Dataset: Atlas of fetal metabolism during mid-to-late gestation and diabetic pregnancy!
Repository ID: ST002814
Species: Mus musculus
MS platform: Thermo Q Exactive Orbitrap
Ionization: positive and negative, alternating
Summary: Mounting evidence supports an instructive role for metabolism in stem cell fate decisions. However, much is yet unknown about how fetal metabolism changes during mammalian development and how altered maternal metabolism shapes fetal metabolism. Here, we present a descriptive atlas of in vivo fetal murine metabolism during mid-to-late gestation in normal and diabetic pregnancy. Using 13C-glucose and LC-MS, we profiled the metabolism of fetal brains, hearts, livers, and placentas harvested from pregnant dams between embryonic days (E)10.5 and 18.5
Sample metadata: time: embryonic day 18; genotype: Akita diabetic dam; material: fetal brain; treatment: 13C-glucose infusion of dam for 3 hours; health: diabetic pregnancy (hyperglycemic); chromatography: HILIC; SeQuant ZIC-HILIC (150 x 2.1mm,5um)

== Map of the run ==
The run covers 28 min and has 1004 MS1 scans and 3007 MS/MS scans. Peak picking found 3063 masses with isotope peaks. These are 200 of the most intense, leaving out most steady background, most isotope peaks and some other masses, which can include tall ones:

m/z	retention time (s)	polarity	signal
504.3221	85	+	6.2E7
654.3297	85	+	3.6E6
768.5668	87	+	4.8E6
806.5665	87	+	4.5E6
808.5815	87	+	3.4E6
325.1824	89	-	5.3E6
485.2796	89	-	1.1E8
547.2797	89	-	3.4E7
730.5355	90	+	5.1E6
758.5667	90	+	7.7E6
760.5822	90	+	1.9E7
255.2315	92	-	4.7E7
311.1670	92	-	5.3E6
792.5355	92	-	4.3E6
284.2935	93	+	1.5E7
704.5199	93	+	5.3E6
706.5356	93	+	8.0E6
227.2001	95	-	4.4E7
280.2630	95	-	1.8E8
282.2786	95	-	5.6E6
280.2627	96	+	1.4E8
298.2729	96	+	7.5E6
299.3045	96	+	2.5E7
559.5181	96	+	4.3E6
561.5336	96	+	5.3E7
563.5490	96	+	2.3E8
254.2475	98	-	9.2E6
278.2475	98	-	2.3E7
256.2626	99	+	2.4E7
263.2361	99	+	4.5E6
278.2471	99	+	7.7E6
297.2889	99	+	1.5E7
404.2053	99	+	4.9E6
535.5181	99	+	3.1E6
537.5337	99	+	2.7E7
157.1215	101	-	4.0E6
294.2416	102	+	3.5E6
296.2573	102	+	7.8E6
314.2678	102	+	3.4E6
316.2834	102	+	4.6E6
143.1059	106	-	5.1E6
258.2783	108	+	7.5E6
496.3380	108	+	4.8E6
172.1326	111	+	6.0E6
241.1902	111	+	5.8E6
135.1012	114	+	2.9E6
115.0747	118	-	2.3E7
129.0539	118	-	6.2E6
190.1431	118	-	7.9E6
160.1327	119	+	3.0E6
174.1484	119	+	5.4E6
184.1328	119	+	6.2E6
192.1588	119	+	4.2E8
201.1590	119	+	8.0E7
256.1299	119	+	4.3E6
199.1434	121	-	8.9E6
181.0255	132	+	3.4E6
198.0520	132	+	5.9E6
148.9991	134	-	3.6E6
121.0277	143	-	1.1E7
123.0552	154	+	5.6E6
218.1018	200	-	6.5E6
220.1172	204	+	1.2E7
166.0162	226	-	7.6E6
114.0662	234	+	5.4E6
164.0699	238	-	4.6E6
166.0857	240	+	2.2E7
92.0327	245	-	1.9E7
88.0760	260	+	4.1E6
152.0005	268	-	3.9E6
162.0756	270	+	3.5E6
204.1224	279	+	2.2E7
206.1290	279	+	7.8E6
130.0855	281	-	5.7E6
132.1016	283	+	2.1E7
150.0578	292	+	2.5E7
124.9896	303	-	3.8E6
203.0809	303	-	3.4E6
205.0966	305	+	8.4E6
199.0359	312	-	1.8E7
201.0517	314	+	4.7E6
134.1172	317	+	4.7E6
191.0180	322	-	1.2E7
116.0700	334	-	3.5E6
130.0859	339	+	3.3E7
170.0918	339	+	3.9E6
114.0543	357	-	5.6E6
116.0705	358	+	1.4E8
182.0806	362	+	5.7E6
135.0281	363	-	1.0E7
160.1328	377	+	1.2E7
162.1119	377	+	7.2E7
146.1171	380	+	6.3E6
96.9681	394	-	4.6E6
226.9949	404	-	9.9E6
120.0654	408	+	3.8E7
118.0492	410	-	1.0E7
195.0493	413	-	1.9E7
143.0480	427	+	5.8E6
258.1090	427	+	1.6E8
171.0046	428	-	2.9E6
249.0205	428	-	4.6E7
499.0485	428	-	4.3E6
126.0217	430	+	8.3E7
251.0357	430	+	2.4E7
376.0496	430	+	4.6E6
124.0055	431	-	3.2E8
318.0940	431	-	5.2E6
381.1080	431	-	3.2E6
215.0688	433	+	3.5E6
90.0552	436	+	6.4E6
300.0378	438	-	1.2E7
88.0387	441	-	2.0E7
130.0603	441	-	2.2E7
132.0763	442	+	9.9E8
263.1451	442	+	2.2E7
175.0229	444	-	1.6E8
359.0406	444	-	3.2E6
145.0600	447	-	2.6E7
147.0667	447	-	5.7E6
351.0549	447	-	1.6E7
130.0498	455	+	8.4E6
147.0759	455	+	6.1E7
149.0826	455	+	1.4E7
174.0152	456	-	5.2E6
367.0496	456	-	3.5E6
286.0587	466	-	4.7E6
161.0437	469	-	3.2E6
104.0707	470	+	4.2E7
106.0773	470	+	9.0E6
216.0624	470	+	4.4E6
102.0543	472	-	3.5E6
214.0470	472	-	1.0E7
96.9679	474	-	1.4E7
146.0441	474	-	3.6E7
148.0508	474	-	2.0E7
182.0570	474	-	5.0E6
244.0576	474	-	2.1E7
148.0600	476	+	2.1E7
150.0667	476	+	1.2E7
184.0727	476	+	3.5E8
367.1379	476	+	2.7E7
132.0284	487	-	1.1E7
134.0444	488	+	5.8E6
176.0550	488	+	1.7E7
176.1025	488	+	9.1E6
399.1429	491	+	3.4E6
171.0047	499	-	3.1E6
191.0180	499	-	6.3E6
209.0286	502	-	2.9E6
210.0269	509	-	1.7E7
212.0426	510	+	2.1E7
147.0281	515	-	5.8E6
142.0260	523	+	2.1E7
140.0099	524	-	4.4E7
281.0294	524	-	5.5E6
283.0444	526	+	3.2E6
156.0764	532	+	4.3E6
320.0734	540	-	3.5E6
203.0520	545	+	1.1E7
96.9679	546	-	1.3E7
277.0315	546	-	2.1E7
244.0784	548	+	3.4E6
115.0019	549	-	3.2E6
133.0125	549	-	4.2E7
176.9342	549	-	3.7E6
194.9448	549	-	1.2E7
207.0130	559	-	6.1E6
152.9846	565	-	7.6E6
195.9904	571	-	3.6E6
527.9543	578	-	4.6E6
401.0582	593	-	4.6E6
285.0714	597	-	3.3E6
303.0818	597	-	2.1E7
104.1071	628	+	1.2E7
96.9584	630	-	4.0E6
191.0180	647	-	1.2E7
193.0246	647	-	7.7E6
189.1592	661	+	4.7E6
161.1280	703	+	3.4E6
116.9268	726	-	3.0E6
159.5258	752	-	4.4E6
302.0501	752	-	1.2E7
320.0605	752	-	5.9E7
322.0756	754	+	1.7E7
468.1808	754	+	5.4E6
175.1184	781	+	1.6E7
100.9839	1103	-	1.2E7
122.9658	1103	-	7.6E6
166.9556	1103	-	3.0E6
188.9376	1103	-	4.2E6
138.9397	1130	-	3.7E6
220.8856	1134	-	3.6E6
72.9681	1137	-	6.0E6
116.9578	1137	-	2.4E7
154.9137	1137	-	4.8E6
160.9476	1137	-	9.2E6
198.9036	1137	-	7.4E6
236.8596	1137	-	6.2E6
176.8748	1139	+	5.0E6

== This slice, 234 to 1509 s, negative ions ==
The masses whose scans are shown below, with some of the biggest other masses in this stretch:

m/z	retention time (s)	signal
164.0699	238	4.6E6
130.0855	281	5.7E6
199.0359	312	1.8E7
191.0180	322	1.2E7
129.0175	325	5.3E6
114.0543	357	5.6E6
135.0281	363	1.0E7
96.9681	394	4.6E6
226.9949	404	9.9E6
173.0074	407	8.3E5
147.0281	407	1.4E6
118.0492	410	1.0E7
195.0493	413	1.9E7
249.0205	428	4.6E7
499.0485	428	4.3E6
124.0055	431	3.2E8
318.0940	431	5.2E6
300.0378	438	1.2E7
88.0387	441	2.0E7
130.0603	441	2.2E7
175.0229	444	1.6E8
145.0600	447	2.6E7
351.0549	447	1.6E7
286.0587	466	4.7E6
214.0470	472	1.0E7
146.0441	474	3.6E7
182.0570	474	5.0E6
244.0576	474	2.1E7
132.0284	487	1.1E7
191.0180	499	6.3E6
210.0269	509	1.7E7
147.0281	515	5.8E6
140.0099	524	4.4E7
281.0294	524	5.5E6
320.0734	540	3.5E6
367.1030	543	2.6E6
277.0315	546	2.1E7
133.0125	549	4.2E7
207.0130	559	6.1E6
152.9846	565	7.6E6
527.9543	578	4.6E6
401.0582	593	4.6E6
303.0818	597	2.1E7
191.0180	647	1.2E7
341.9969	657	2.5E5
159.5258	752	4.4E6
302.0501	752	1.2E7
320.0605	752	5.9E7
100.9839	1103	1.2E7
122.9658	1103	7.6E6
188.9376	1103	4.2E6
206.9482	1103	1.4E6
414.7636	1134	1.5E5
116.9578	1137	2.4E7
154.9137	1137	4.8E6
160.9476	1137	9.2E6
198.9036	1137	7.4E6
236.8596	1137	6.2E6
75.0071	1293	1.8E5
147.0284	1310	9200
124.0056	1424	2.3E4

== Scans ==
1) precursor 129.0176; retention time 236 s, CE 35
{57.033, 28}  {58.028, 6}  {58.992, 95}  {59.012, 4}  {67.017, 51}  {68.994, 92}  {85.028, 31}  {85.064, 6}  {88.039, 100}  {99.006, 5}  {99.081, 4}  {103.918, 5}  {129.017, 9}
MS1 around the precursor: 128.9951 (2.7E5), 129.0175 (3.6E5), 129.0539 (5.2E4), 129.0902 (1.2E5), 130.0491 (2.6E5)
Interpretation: Tentative composition C5H5O4-. This spectrum alone may not be enough to confirm it. Some main peaks are unassigned, so the spectrum may be mixed. The spectrum may be mixed.

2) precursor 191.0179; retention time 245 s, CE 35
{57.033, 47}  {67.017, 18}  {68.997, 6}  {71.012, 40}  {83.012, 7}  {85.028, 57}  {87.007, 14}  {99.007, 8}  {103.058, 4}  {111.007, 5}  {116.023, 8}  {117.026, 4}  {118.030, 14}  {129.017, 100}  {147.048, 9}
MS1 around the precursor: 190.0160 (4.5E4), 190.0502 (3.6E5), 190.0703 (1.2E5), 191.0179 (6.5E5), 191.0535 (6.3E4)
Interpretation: The ion is C6H7O7-. Some main peaks are unassigned, so the spectrum may be mixed.

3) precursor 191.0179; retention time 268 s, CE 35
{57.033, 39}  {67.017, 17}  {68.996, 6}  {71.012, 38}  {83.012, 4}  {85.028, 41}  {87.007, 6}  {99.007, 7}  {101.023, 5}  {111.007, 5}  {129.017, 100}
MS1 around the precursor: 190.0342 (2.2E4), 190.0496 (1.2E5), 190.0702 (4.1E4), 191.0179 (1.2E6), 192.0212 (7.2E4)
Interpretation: The ion is C6H7O7-. Some main peaks are unassigned, so the spectrum may be mixed.

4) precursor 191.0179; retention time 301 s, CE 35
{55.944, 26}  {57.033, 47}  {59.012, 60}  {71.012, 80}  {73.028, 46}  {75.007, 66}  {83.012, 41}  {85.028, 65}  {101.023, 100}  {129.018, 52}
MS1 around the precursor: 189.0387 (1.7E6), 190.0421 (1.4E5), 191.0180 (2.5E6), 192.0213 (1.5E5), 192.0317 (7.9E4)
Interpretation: The ion is C6H7O7-. A better scan would help confirm this. Some main peaks are unassigned, so the spectrum may be mixed.

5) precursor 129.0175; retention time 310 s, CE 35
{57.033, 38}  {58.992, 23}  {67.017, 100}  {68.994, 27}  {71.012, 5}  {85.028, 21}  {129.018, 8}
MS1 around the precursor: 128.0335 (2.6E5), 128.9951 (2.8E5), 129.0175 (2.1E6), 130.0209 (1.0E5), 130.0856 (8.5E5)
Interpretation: The ion is C5H5O4-. A better scan would help confirm this. Some main peaks are unassigned, so the spectrum may be mixed.

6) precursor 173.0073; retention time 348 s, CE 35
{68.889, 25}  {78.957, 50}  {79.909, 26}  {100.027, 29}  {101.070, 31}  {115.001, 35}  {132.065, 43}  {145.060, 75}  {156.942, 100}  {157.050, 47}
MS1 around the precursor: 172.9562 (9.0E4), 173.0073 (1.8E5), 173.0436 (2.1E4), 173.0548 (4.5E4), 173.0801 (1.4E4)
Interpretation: The ion is C6H5O6-. A better scan would help confirm this. Some main peaks are unassigned, so the spectrum may be mixed. The spectrum may be mixed.

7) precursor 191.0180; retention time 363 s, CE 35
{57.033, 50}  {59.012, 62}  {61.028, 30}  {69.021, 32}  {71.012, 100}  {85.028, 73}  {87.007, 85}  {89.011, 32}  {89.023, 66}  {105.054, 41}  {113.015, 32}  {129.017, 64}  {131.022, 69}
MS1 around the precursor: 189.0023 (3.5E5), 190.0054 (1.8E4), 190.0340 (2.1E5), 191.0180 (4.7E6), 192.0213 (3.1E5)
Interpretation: Tentative composition C6H7O7-. A better scan would help confirm this. Some main peaks are unassigned, so the spectrum may be mixed.

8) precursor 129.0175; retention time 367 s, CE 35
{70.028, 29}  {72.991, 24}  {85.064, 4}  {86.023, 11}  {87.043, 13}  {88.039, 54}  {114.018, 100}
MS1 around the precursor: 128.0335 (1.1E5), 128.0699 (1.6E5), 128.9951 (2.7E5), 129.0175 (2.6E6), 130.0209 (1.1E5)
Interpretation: Tentative composition C5H5O4-. A better scan would help confirm this. Some main peaks are unassigned, so the spectrum may be mixed.

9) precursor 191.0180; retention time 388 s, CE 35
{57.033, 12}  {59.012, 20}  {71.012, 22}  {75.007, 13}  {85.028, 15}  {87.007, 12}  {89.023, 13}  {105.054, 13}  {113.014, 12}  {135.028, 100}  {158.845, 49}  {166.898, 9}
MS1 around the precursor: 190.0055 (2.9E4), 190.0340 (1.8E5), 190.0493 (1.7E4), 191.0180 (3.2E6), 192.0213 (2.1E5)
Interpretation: Tentative composition C6H7O7-. A better scan would help confirm this. Some main peaks are unassigned, so the spectrum may be mixed.

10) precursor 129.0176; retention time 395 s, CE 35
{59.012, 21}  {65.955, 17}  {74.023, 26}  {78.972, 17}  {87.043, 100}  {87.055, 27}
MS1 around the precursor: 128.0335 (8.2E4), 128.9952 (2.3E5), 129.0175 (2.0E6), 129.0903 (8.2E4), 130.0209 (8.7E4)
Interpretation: Tentative composition C5H5O4-. A better scan would help confirm this. Some main peaks are unassigned, so the spectrum may be mixed.

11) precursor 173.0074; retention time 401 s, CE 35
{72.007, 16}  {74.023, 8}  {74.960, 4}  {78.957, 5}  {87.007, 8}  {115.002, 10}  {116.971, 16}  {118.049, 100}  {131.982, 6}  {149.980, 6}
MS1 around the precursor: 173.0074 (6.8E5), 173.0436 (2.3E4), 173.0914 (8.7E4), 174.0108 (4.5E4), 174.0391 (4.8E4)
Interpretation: The ion is C6H5O6-. A better scan would help confirm this. Some main peaks are unassigned, so the spectrum may be mixed.

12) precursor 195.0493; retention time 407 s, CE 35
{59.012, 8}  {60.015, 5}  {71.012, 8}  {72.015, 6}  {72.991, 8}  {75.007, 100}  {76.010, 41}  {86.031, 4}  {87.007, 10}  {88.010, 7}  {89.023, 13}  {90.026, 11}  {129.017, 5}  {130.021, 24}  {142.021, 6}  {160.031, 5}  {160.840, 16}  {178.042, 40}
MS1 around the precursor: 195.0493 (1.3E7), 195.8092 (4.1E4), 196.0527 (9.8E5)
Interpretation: The ion is C6H11O7-. A better scan would help confirm this. Some main peaks are unassigned, so the spectrum may be mixed.

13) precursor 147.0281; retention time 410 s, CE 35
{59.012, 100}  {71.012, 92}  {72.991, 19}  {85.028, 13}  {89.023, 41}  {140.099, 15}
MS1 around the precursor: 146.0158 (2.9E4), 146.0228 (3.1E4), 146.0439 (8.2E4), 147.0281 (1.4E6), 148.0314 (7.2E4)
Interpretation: Tentative composition C5H7O5-. Some main peaks are unassigned, so the spectrum may be mixed.

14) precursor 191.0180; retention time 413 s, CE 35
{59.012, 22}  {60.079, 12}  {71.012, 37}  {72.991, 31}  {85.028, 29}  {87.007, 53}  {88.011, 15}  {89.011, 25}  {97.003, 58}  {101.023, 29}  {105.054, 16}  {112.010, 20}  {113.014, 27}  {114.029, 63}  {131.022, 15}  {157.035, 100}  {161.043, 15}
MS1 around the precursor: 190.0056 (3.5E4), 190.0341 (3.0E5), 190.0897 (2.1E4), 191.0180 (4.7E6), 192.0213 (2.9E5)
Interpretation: The ion is C6H7O7-. A better scan would help confirm this. Some main peaks are unassigned, so the spectrum may be mixed.

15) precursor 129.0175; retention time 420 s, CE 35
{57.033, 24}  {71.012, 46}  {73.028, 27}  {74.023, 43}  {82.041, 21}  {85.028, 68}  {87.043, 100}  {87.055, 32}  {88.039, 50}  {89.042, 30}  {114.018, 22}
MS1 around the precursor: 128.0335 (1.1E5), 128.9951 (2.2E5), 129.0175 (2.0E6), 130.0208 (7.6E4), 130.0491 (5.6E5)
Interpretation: Precursor loses CO2 to 85.028. No confident formula. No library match.

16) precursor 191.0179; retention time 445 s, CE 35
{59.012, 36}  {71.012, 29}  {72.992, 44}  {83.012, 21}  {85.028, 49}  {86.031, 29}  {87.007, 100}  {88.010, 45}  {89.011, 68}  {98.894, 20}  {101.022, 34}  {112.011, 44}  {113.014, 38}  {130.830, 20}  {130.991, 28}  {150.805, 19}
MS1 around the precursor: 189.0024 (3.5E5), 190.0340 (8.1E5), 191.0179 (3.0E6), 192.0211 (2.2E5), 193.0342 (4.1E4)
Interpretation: Tentative composition C6H7O7-. Some main peaks are unassigned, so the spectrum may be mixed.

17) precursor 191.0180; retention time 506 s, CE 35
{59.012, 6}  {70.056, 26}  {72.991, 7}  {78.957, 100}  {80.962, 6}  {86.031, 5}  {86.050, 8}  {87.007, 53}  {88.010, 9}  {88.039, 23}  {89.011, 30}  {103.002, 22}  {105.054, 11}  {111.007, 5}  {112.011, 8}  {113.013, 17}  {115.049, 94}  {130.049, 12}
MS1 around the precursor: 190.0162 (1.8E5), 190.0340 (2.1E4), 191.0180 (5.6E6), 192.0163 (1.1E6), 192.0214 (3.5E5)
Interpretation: The ion is C6H7O7-. A better scan would help confirm this. Some main peaks are unassigned, so the spectrum may be mixed.

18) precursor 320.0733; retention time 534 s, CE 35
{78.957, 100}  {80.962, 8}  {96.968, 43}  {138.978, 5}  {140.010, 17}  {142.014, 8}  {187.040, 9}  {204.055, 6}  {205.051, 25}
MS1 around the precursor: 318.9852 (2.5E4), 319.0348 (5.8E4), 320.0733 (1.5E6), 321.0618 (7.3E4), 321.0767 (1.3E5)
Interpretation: Precursor loses C6H12O6 to 140.010. By mass alone: 142.014 C5H4NO4-. No confident formula. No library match.

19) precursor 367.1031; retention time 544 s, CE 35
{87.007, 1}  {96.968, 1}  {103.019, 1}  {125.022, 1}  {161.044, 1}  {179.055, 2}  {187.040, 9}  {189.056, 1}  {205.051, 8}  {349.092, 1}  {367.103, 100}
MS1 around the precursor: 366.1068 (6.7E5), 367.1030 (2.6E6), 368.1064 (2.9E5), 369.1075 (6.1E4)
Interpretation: Precursor loses H2O to 349.092, C6H10O5 to 205.051. Formula candidates: C18H15N4O5- 0.54. Top candidate: [M-H]- of C18H16N4O5. Assuming C18H15N4O5-: assigned product ions: 349.092 C18H13N4O4-, 189.056 C11H9O3-, 187.040 C11H7O3-. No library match.

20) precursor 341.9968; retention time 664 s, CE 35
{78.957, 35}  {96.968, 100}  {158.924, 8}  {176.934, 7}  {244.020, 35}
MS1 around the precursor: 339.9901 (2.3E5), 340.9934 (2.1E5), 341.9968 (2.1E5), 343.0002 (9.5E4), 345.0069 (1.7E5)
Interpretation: Reads as inorganic or metal-containing ion.

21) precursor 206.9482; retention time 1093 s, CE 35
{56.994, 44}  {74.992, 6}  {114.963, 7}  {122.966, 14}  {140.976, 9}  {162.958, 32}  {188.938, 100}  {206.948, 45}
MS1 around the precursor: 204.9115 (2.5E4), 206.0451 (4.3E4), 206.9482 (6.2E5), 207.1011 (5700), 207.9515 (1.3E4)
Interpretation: Reads as inorganic or metal-containing ion.

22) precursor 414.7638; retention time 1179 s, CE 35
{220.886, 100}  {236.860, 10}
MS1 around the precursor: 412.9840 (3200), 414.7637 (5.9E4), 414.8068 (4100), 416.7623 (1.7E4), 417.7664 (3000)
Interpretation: Reads as inorganic or metal-containing ion.

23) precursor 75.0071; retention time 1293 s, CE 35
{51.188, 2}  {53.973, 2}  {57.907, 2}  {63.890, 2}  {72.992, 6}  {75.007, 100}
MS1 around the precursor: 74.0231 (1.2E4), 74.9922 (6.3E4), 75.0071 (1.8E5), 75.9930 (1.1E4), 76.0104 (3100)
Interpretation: Reads as inorganic or metal-containing ion.

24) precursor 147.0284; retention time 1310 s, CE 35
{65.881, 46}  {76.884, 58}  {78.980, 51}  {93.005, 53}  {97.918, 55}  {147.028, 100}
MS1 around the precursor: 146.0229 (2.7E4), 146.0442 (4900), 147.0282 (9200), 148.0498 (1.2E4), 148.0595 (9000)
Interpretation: Reads as inorganic or metal-containing ion.

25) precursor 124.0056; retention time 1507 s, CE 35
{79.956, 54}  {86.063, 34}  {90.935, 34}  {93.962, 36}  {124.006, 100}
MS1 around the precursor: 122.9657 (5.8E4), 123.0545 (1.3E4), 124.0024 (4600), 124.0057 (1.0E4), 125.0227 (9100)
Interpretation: Reads as inorganic or metal-containing ion. The spectrum may be mixed.

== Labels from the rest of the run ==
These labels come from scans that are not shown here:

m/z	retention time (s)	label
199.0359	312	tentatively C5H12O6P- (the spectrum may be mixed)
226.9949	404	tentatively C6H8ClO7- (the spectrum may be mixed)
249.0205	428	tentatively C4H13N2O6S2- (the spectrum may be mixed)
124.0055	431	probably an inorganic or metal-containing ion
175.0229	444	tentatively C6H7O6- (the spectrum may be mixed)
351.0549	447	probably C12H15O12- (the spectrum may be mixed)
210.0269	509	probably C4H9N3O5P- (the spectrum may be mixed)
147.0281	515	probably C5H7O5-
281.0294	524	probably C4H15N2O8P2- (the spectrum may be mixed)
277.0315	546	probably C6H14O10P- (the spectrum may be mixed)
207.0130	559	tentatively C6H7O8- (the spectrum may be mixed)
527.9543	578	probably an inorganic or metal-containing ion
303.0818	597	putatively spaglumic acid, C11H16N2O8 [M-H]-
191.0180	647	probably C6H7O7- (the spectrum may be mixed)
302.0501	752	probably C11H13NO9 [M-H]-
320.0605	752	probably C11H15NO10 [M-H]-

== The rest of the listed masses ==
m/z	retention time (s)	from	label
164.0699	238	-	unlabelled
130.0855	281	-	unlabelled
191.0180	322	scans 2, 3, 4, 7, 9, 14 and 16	probably C6H7O7- (the spectrum may be mixed)
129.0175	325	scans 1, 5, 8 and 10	tentatively C5H5O4- (the spectrum may be mixed)
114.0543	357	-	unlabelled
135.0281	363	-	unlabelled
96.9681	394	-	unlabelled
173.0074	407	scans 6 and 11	probably C6H5O6- (the spectrum may be mixed)
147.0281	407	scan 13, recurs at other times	tentatively C5H7O5- (the spectrum may be mixed) (perhaps background, or a peak's tail)
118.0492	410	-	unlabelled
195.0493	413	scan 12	probably C6H11O7- (the spectrum may be mixed)
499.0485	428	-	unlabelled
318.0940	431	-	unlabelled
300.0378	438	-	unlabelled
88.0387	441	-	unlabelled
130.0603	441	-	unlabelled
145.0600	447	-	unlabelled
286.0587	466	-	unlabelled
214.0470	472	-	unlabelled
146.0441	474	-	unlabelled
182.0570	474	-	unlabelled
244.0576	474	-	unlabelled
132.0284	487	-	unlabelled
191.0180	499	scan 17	probably C6H7O7- (the spectrum may be mixed)
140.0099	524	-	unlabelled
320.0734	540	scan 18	unlabelled
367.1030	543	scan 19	unlabelled
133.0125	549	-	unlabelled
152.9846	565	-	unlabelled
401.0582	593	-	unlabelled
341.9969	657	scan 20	probably an inorganic or metal-containing ion
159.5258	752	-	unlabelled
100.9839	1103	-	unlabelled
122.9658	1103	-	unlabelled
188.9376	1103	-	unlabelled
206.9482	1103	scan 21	probably an inorganic or metal-containing ion
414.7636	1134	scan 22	probably an inorganic or metal-containing ion
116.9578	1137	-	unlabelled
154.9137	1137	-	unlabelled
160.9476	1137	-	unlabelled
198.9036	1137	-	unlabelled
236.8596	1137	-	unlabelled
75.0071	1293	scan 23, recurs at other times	probably an inorganic or metal-containing ion (perhaps background, or a peak's tail)
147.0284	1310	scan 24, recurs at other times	probably an inorganic or metal-containing ion (perhaps background, or a peak's tail)
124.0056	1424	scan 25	probably an inorganic or metal-containing ion